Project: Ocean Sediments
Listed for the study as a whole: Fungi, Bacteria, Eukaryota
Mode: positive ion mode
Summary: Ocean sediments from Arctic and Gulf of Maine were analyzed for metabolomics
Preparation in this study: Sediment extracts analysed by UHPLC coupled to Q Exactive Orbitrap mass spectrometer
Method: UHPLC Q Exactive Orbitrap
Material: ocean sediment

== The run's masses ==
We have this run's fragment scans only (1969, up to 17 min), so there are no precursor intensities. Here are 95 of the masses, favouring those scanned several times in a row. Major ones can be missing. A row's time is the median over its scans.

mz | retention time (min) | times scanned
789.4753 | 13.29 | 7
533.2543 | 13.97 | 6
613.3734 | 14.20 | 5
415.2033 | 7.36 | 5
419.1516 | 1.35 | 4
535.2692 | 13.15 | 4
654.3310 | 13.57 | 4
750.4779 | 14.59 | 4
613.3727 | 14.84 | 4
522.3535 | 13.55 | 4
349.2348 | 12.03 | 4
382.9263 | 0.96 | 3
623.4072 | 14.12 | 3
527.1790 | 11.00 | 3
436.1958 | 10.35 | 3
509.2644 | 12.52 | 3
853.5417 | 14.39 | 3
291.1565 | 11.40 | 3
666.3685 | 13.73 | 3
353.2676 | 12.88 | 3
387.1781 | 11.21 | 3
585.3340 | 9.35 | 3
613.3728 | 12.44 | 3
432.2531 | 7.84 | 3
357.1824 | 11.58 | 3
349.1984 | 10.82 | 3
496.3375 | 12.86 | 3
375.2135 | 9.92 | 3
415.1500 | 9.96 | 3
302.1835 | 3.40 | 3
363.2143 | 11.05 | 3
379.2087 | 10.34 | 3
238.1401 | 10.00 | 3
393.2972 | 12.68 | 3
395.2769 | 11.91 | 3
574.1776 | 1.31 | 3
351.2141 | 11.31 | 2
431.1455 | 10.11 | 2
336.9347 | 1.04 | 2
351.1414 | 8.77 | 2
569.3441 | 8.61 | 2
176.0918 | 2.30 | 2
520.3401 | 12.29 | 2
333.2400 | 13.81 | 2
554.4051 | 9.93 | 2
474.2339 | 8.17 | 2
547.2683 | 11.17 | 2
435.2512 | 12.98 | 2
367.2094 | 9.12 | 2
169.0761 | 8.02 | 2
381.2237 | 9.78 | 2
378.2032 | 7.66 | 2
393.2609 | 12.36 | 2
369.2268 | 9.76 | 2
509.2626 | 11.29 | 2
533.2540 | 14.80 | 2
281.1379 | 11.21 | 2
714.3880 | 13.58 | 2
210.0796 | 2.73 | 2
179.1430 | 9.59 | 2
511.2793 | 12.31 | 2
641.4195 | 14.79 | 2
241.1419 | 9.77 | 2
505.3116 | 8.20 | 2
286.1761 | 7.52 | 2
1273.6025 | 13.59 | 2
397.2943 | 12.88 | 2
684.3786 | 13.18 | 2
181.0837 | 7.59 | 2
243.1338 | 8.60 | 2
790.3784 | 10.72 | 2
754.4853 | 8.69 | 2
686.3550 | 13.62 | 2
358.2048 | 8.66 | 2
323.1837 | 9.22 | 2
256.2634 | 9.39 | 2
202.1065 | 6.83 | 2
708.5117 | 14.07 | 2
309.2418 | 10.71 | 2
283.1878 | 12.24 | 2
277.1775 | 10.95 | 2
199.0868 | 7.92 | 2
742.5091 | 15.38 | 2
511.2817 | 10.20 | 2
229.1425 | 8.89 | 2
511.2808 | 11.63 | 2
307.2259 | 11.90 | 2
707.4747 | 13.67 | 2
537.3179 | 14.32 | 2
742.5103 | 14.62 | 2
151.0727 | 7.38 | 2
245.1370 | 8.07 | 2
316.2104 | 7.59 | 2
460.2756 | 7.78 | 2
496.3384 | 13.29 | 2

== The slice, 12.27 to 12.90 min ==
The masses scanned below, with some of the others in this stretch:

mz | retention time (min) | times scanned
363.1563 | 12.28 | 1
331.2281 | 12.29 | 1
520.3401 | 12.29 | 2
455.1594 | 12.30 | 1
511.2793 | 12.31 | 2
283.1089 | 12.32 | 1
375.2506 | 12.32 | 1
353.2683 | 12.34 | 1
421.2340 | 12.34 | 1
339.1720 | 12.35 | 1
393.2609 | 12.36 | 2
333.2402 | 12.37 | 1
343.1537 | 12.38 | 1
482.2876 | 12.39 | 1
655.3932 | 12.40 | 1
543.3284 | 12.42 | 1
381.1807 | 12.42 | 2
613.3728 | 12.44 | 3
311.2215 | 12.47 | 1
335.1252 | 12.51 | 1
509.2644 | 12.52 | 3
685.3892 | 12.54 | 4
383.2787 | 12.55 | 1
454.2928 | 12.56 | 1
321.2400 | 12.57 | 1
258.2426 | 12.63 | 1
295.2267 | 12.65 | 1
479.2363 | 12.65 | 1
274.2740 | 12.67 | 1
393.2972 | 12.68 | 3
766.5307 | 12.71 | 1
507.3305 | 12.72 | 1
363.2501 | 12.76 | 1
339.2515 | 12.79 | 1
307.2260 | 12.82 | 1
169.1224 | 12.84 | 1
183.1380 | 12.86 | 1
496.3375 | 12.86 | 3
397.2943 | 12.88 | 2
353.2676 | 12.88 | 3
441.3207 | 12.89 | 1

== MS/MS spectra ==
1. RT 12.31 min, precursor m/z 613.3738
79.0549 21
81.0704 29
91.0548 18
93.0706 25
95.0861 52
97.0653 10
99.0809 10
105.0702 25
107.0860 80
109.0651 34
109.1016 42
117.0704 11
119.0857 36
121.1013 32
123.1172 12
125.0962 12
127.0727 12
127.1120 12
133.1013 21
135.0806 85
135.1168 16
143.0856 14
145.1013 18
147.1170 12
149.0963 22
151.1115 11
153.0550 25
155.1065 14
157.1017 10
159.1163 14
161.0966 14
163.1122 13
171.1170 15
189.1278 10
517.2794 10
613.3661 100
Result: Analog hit: carbenoxolone | CC1(C(=O)O)CCC2(C)CCC3(C)C(=CC(=O)C4C5(C)CCC(OC(=O)CCC(=O)O)C(C)(C)C5CCC43C)C2C1 | [M+H]+ | delta +42.0106 | +C2H2O. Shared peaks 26, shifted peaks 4. Likely C36H52O8, observed as [M+H]+. Treat the relationship as a lead only.
Annotated peaks:
- 189.1278 C13H17O+
- 171.1170 C13H15+
- 163.1122 C11H15O+
- 161.0966 C11H13O+
- 159.1163 C12H15+
- 157.1017 C12H13+
- 151.1115 C10H15O+
- 149.0963 C10H13O+
- 147.1170 C11H15+
- 145.1013 C11H13+
- 143.0856 C11H11+
- 135.1168 C10H15+
- 135.0806 C9H11O+
- 133.1013 C10H13+
- 125.0962 C8H13O+
- 123.1172 C9H15+
- 121.1013 C9H13+
- 119.0857 C9H11+
- 109.1016 C8H13+
- 109.0651 C7H9O+
- 107.0860 C8H11+
- 105.0702 C8H9+
- 97.0653 C6H9O+
- 95.0861 C7H11+
- 93.0706 C7H9+
- 91.0548 C7H7+
- 81.0704 C6H9+
- 79.0549 C6H7+

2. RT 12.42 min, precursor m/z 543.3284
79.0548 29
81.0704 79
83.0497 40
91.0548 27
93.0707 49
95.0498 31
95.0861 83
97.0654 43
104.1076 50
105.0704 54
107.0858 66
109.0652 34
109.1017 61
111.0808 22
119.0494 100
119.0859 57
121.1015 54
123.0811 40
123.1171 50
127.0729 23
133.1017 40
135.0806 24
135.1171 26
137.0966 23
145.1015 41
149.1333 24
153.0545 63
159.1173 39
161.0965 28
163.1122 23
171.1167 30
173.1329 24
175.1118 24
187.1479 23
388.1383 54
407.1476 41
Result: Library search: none. Candidate ion formulas, none certain: C27H47N2O9+, score 0.15. Small ions: 173.1329 C13H17+, 171.1167 C13H15+, 163.1122 C11H15O+, 159.1173 C12H15+, 153.0545 C8H9O3+, 149.1333 C11H17+, 145.1015 C11H13+, 137.0966 C9H13O+, 135.1171 C10H15+, 135.0806 C9H11O+, 133.1017 C10H13+, 123.1171 C9H15+, 123.0811 C8H11O+, 121.1015 C9H13+, 119.0859 C9H11+, 111.0808 C7H11O+, 109.1017 C8H13+, 109.0652 C7H9O+, 107.0858 C8H11+, 105.0704 C8H9+, 104.1076 C5H14NO+, 97.0654 C6H9O+, 95.0861 C7H11+, 95.0498 C6H7O+, 91.0548 C7H7+, 83.0497 C5H7O+, 81.0704 C6H9+, 79.0548 C6H7+. Often a marker: 104.1076 (choline), 91.0548 (benzyl or tropylium); isomers are possible.

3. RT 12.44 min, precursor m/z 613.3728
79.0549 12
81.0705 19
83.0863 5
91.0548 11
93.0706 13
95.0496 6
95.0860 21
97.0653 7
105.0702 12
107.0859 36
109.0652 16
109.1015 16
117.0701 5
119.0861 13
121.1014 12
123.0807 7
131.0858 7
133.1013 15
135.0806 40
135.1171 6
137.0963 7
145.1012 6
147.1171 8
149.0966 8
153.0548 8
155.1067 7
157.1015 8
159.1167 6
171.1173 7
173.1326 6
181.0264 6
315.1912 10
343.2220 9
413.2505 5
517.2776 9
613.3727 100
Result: Best ion formula, uncertain: C36H53O8+.
Annotated peaks:
- 613.3727 precursor
- 173.1326 C13H17+
- 171.1173 C13H15+
- 159.1167 C12H15+
- 157.1015 C12H13+
- 155.1067 C9H15O2+
- 153.0548 C8H9O3+
- 149.0966 C10H13O+
- 147.1171 C11H15+
- 145.1012 C11H13+
- 137.0963 C9H13O+
- 135.1171 C10H15+
- 135.0806 C9H11O+
- 133.1013 C10H13+
- 131.0858 C10H11+
- 123.0807 C8H11O+
- 121.1014 C9H13+
- 119.0861 C9H11+
- 117.0701 C9H9+
- 109.1015 C8H13+
- 109.0652 C7H9O+
- 107.0859 C8H11+
- 105.0702 C8H9+
- 97.0653 C6H9O+
- 95.0860 C7H11+
- 95.0496 C6H7O+
- 93.0706 C7H9+
- 91.0548 C7H7+
- 83.0863 C6H11+
- 81.0705 C6H9+
- 79.0549 C6H7+

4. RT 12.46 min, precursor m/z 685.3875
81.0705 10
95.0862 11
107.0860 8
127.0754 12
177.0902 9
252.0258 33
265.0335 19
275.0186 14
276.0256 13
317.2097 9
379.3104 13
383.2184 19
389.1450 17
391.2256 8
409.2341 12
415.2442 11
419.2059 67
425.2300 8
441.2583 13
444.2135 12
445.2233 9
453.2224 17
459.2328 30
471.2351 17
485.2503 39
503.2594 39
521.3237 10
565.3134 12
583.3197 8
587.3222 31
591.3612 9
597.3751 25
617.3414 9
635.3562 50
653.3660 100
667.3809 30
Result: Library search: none. Formula: undetermined. Small ions: 127.0754 C7H11O2+, 107.0860 C8H11+, 95.0862 C7H11+, 81.0705 C6H9+.

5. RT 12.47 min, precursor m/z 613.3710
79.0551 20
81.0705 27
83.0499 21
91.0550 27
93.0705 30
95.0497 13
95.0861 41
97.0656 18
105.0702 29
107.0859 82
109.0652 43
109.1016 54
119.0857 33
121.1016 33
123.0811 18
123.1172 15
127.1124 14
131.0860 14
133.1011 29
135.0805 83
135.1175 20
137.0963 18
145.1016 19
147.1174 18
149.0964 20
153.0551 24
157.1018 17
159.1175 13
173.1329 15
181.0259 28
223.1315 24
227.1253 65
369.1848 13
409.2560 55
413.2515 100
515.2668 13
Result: Best ion formula, uncertain: C36H53O8+.
Annotated peaks:
- 173.1329 C13H17+
- 159.1175 C12H15+
- 157.1018 C12H13+
- 153.0551 C8H9O3+
- 149.0964 C10H13O+
- 147.1174 C11H15+
- 145.1016 C11H13+
- 137.0963 C9H13O+
- 135.1175 C10H15+
- 135.0805 C9H11O+
- 133.1011 C10H13+
- 131.0860 C10H11+
- 127.1124 C8H15O+
- 123.1172 C9H15+
- 123.0811 C8H11O+
- 121.1016 C9H13+
- 119.0857 C9H11+
- 109.1016 C8H13+
- 109.0652 C7H9O+
- 107.0859 C8H11+
- 105.0702 C8H9+
- 97.0656 C6H9O+
- 95.0861 C7H11+
- 95.0497 C6H7O+
- 93.0705 C7H9+
- 91.0550 C7H7+
- 83.0499 C5H7O+
- 81.0705 C6H9+
- 79.0551 C6H7+

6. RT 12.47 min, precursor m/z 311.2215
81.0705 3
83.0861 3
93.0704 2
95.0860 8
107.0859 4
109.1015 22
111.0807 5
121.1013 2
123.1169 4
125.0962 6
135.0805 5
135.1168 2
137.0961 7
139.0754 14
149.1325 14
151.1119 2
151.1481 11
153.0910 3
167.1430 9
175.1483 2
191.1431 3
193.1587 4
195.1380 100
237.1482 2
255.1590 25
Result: The ion is C18H31O4+.
Annotated peaks:
- 255.1590 C14H23O4+ loss of C4H8
- 195.1380 C12H19O2+
- 167.1430 C11H19O+
- 151.1481 C11H19+
- 149.1325 C11H17+
- 139.0754 C8H11O2+
- 137.0961 C9H13O+
- 135.0805 C9H11O+
- 125.0962 C8H13O+
- 111.0807 C7H11O+
- 109.1015 C8H13+
- 107.0859 C8H11+
- 95.0860 C7H11+

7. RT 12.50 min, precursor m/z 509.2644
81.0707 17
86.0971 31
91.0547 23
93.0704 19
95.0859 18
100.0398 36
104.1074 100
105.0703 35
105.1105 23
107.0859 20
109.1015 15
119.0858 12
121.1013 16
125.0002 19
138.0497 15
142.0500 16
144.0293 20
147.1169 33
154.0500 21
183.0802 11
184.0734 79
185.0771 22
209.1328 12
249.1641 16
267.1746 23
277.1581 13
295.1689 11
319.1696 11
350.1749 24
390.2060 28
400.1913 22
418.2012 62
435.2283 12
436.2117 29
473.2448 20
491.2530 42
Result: Level 4: C29H37N2O6+.
Annotated peaks:
- 473.2448 C29H33N2O4+ loss of 2 H2O
- 436.2117 C26H30NO5+ loss of C3H7NO
- 435.2283 C26H31N2O4+ loss of C3H6O2
- 418.2012 C26H28NO4+ loss of C3H9NO2
- 400.1913 C26H26NO3+
- 390.2060 C25H28NO3+
- 350.1749 C22H24NO3+
- 319.1696 C22H23O2+
- 267.1746 C19H23O+
- 249.1641 C19H21+
- 209.1328 C16H17+
- 183.0802 C13H11O+
- 154.0500 C7H8NO3+
- 147.1169 C11H15+
- 144.0293 C5H6NO4+
- 142.0500 C6H8NO3+
- 121.1013 C9H13+
- 119.0858 C9H11+
- 109.1015 C8H13+
- 107.0859 C8H11+
- 105.0703 C8H9+
- 104.1074 C5H14NO+
- 100.0398 C4H6NO2+
- 95.0859 C7H11+
- 93.0704 C7H9+
- 91.0547 C7H7+
- 86.0971 C5H12N+
- 81.0707 C6H9+

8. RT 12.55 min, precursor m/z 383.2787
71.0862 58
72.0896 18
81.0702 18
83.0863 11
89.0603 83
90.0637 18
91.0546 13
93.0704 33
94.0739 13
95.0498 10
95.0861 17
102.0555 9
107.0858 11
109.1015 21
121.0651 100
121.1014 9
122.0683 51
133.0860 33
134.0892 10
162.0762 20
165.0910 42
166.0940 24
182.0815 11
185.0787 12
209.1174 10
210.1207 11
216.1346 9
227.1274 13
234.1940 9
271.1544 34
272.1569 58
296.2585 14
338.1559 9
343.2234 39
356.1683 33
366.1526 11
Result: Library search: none. Formula: undetermined. Small ions: 162.0762 C6H12NO4+, 133.0860 C6H13O3+, 121.1014 C9H13+, 121.0651 C8H9O+, 109.1015 C8H13+, 107.0858 C8H11+, 102.0555 C4H8NO2+, 95.0861 C7H11+, 95.0498 C6H7O+, 93.0704 C7H9+, 91.0546 C7H7+, 89.0603 C4H9O2+, 81.0702 C6H9+. Often a marker: 133.0860 (polyethylene glycol unit), 89.0603 (polyethylene glycol unit); isomers are possible.

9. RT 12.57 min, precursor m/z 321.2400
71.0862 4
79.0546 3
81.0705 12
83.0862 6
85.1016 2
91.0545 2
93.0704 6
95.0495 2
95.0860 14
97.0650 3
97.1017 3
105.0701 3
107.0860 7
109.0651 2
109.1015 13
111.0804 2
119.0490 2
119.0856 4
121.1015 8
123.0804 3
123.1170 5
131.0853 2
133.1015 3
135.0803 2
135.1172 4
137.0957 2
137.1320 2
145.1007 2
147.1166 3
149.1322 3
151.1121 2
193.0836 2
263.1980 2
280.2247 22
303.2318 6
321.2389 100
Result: Best ion formula, uncertain: C18H34NaO3+. The call may need more than this one scan.
Annotated peaks:
- 321.2389 precursor
- 263.1980 C15H28NaO2+ loss of C3H6O
- 193.0836 C9H14NaO3+
- 151.1121 C10H15O+
- 149.1322 C11H17+
- 147.1166 C11H15+
- 145.1007 C11H13+
- 137.1320 C10H17+
- 137.0957 C9H13O+
- 135.1172 C10H15+
- 135.0803 C9H11O+
- 133.1015 C10H13+
- 131.0853 C10H11+
- 123.1170 C9H15+
- 123.0804 C8H11O+
- 121.1015 C9H13+
- 119.0856 C9H11+
- 111.0804 C7H11O+
- 109.1015 C8H13+
- 109.0651 C7H9O+
- 107.0860 C8H11+
- 105.0701 C8H9+
- 97.1017 C7H13+
- 97.0650 C6H9O+
- 95.0860 C7H11+
- 95.0495 C6H7O+
- 93.0704 C7H9+
- 91.0545 C7H7+
- 85.1016 C6H13+
- 83.0862 C6H11+
- 81.0705 C6H9+
- 79.0546 C6H7+
- 71.0862 C5H11+

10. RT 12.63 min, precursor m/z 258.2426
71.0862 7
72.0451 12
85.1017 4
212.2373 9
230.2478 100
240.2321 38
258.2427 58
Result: Likely formula C15H31NO2 ([M+H]+, ion C15H32NO2+).
Annotated peaks:
- 258.2427 precursor
- 240.2321 C15H30NO+ loss of H2O
- 230.2478 C14H32NO+ loss of CO
- 212.2373 C14H30N+ loss of CH2O2
- 72.0451 C3H6NO+
- 71.0862 C5H11+

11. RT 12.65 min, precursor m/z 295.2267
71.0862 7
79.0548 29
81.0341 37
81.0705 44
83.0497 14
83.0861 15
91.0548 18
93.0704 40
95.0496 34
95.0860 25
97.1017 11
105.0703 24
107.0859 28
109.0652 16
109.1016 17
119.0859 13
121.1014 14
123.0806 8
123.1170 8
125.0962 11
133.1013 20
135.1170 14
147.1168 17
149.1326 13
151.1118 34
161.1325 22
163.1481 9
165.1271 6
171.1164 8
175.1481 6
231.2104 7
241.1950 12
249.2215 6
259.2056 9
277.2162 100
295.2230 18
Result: The ion is C18H31O3+.
Annotated peaks:
- 277.2162 C18H29O2+ loss of H2O
- 259.2056 C18H27O+ loss of 2 H2O
- 249.2215 C17H29O+ loss of CH2O2
- 241.1950 C18H25+ loss of 3 H2O
- 231.2104 C17H27+ loss of CH2O2 + H2O
- 175.1481 C13H19+
- 165.1271 C11H17O+
- 163.1481 C12H19+
- 161.1325 C12H17+
- 151.1118 C10H15O+
- 149.1326 C11H17+
- 147.1168 C11H15+
- 135.1170 C10H15+
- 133.1013 C10H13+
- 125.0962 C8H13O+
- 123.1170 C9H15+
- 123.0806 C8H11O+
- 121.1014 C9H13+
- 119.0859 C9H11+
- 109.1016 C8H13+
- 109.0652 C7H9O+
- 107.0859 C8H11+
- 105.0703 C8H9+
- 97.1017 C7H13+
- 95.0860 C7H11+
- 95.0496 C6H7O+
- 93.0704 C7H9+
- 91.0548 C7H7+
- 83.0861 C6H11+
- 83.0497 C5H7O+
- 81.0705 C6H9+
- 81.0341 C5H5O+
- 79.0548 C6H7+
- 71.0862 C5H11+

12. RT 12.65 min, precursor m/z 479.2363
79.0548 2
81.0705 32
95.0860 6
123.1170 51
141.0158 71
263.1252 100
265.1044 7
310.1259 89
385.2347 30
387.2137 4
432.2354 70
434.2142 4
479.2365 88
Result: Likely formula C22H36N2O8 ([M+Na]+, ion C22H36N2NaO8+). Likely class: Prenol lipids.
Annotated peaks:
- 479.2365 precursor
- 385.2347 C19H33N2O6+ loss of C3H3NaO2
- 310.1259 C13H21NNaO6+
- 141.0158 C4H6NaO4+
- 123.1170 C9H15+
- 95.0860 C7H11+
- 81.0705 C6H9+

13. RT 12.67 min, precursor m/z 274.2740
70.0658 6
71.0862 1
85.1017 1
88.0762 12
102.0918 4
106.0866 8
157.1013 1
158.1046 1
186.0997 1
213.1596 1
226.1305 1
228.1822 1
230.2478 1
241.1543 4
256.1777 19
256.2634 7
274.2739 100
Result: The ion is C16H36NO2+.
Annotated peaks:
- 274.2739 precursor
- 256.2634 C16H34NO+ loss of H2O
- 230.2478 C14H32NO+ loss of C2H4O
- 106.0866 C4H12NO2+
- 102.0918 C5H12NO+
- 88.0762 C4H10NO+
- 71.0862 C5H11+
- 70.0658 C4H8N+

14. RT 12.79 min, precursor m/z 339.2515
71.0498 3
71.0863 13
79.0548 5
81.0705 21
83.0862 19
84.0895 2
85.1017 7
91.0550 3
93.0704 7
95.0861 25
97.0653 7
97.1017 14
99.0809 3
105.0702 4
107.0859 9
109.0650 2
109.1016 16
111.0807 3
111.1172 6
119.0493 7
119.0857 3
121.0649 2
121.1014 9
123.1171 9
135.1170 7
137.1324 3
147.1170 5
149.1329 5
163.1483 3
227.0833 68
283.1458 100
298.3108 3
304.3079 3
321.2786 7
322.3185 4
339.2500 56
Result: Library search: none. Formula: undetermined. Small ions: 135.1170 C10H15+, 123.1171 C9H15+, 121.1014 C9H13+, 111.1172 C8H15+, 109.1016 C8H13+, 107.0859 C8H11+, 97.1017 C7H13+, 97.0653 C6H9O+, 95.0861 C7H11+, 93.0704 C7H9+, 85.1017 C6H13+, 83.0862 C6H11+, 81.0705 C6H9+.

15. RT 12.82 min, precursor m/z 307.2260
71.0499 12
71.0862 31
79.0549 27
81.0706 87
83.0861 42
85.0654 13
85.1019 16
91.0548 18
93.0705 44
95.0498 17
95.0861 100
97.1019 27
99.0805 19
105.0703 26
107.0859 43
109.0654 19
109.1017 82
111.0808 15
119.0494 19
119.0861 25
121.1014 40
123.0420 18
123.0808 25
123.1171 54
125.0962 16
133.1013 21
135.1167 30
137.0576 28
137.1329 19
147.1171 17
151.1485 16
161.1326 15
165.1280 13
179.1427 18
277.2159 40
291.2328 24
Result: Level 3: related to FA 18:4, with +CH2O (+30.0106 Da). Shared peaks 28, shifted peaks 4. Likely C19H30O3, observed as [M+H]+. The link is tentative.
Annotated peaks:
- 277.2159 C18H29O2+ loss of CH2O
- 179.1427 C12H19O+
- 165.1280 C11H17O+
- 161.1326 C12H17+
- 147.1171 C11H15+
- 135.1167 C10H15+
- 133.1013 C10H13+
- 125.0962 C8H13O+
- 123.1171 C9H15+
- 123.0808 C8H11O+
- 121.1014 C9H13+
- 119.0861 C9H11+
- 111.0808 C7H11O+
- 109.1017 C8H13+
- 109.0654 C7H9O+
- 107.0859 C8H11+
- 105.0703 C8H9+
- 99.0805 C6H11O+
- 95.0861 C7H11+
- 95.0498 C6H7O+
- 93.0705 C7H9+
- 91.0548 C7H7+
- 85.1019 C6H13+
- 85.0654 C5H9O+
- 83.0861 C6H11+
- 81.0706 C6H9+
- 79.0549 C6H7+
- 71.0862 C5H11+

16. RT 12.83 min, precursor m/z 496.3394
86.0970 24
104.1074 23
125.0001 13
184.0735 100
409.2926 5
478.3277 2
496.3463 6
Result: Lipid: LPC 16:0 (C24H50NO7P, [M+H]+).
Annotated peaks:
- 496.3463 precursor
- 184.0735 C5H15NO4P+
- 125.0001 C2H6O4P+
- 104.1074 C5H14NO+
- 86.0970 C5H12N+

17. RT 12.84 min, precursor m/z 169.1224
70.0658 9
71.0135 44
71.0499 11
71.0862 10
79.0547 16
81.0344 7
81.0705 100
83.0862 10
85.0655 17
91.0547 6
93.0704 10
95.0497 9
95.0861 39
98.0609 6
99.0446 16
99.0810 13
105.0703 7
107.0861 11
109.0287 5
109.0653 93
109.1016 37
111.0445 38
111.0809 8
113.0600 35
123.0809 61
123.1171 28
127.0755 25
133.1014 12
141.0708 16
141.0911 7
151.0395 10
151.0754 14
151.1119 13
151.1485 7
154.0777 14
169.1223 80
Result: Likely formula C10H16O2 ([M+H]+, ion C10H17O2+).
Annotated peaks:
- 169.1223 precursor
- 151.1119 C10H15O+ loss of H2O
- 141.0911 C8H13O2+ loss of C2H4
- 133.1014 C10H13+ loss of 2 H2O
- 127.0755 C7H11O2+ loss of C3H6
- 123.1171 C9H15+ loss of CH2O2
- 123.0809 C8H11O+ loss of C2H6O
- 113.0600 C6H9O2+ loss of C4H8
- 111.0809 C7H11O+ loss of C3H6O
- 111.0445 C6H7O2+ loss of C4H10
- 109.1016 C8H13+ loss of C2H4O2
- 109.0653 C7H9O+ loss of C3H8O
- 107.0861 C8H11+ loss of C2H6O2
- 105.0703 C8H9+
- 99.0810 C6H11O+ loss of C4H6O
- 99.0446 C5H7O2+ loss of C5H10
- 95.0861 C7H11+ loss of C3H6O2
- 95.0497 C6H7O+ loss of C4H10O
- 93.0704 C7H9+ loss of C3H8O2
- 91.0547 C7H7+
- 85.0655 C5H9O+ loss of C5H8O
- 83.0862 C6H11+ loss of C4H6O2
- 81.0705 C6H9+ loss of C4H8O2
- 81.0344 C5H5O+ loss of C5H12O
- 79.0547 C6H7+ loss of C4H10O2
- 71.0862 C5H11+ loss of C5H6O2
- 71.0499 C4H7O+ loss of C6H10O
- 71.0135 C3H3O2+ loss of C7H14

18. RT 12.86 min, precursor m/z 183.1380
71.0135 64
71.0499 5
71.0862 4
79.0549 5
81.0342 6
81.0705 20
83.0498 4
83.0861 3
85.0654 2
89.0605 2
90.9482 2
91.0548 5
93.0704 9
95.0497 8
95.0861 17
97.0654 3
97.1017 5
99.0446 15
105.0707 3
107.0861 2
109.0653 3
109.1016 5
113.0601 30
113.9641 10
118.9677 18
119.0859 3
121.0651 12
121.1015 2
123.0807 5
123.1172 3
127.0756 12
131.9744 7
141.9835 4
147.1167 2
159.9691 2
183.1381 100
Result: Likely formula C11H18O2 ([M+H]+, ion C11H19O2+).
Structure candidates for C11H18O2 [M+H]+, most likely first:
- 2-hexyl-2,3-dihydropyran-4-one, CCCCCCC1CC(=O)C=CO1 0.14
- something else 0.86
Annotated peaks:
- 183.1381 precursor
- 127.0756 C7H11O2+ loss of C4H8
- 123.1172 C9H15+ loss of C2H4O2
- 123.0807 C8H11O+ loss of C3H8O
- 121.0651 C8H9O+
- 119.0859 C9H11+
- 113.0601 C6H9O2+ loss of C5H10
- 109.1016 C8H13+ loss of C3H6O2
- 109.0653 C7H9O+ loss of C4H10O
- 105.0707 C8H9+
- 99.0446 C5H7O2+ loss of C6H12
- 97.1017 C7H13+ loss of C4H6O2
- 97.0654 C6H9O+ loss of C5H10O
- 95.0861 C7H11+ loss of C4H8O2
- 95.0497 C6H7O+ loss of C5H12O
- 93.0704 C7H9+ loss of C4H10O2
- 91.0548 C7H7+
- 83.0861 C6H11+
- 83.0498 C5H7O+
- 81.0705 C6H9+
- 81.0342 C5H5O+
- 79.0549 C6H7+
- 71.0862 C5H11+
- 71.0499 C4H7O+
- 71.0135 C3H3O2+

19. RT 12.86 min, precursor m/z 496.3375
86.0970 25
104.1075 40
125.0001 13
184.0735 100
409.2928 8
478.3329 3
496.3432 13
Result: The ion is C24H51NO7P+.
Annotated peaks:
- 496.3432 precursor
- 184.0735 C5H15NO4P+
- 125.0001 C2H6O4P+
- 104.1075 C5H14NO+
- 86.0970 C5H12N+

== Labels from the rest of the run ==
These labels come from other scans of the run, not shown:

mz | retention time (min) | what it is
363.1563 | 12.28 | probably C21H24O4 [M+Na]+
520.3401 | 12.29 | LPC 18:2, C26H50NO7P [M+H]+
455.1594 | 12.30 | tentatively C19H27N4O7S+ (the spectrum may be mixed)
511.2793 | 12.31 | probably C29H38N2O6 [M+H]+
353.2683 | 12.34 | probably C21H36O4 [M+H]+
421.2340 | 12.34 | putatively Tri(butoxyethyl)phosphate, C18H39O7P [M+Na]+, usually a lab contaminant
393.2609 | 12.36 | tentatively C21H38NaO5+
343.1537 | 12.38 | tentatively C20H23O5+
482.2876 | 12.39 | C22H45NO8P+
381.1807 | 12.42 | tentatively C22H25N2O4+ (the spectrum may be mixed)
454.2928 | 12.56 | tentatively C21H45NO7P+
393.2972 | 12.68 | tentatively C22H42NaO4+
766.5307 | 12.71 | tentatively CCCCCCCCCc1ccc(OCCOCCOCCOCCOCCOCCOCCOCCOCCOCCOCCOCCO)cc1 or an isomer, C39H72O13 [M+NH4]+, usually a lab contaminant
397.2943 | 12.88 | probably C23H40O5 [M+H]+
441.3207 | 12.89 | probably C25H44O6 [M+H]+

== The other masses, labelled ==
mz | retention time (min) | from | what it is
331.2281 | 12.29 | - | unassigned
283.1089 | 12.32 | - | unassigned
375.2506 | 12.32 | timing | probably [M+Na]+ of the molecule that gives 353.2683 (C21H36O4)
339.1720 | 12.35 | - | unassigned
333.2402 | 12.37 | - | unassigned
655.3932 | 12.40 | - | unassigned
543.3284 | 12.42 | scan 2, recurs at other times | unassigned (perhaps background, or a peak's tail)
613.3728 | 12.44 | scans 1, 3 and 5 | probably C36H52O8 [M+H]+
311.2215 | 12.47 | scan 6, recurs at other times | C18H31O4+ (perhaps background, or a peak's tail)
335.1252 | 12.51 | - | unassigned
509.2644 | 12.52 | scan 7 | C29H37N2O6+
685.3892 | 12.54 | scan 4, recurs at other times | unassigned (perhaps background, or a peak's tail)
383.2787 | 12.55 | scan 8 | unassigned
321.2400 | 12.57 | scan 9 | tentatively C18H34NaO3+
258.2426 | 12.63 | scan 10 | probably C15H31NO2 [M+H]+
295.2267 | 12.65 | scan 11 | C18H31O3+
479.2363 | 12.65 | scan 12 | probably C22H36N2O8 [M+Na]+
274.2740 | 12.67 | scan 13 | C16H36NO2+
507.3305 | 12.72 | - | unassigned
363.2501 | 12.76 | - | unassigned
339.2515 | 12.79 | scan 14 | unassigned
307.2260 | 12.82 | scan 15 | probably C19H30O3 [M+H]+
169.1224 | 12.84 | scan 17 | probably C10H16O2 [M+H]+
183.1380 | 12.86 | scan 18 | probably C11H18O2 [M+H]+
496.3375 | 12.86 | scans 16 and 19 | LPC 16:0, C24H50NO7P [M+H]+
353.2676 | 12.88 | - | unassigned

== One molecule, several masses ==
- At 12.34 min, 2 masses probably come from one molecule, C21H36O4: 353.2683 [M+H]+ and 375.2506 [M+Na]+.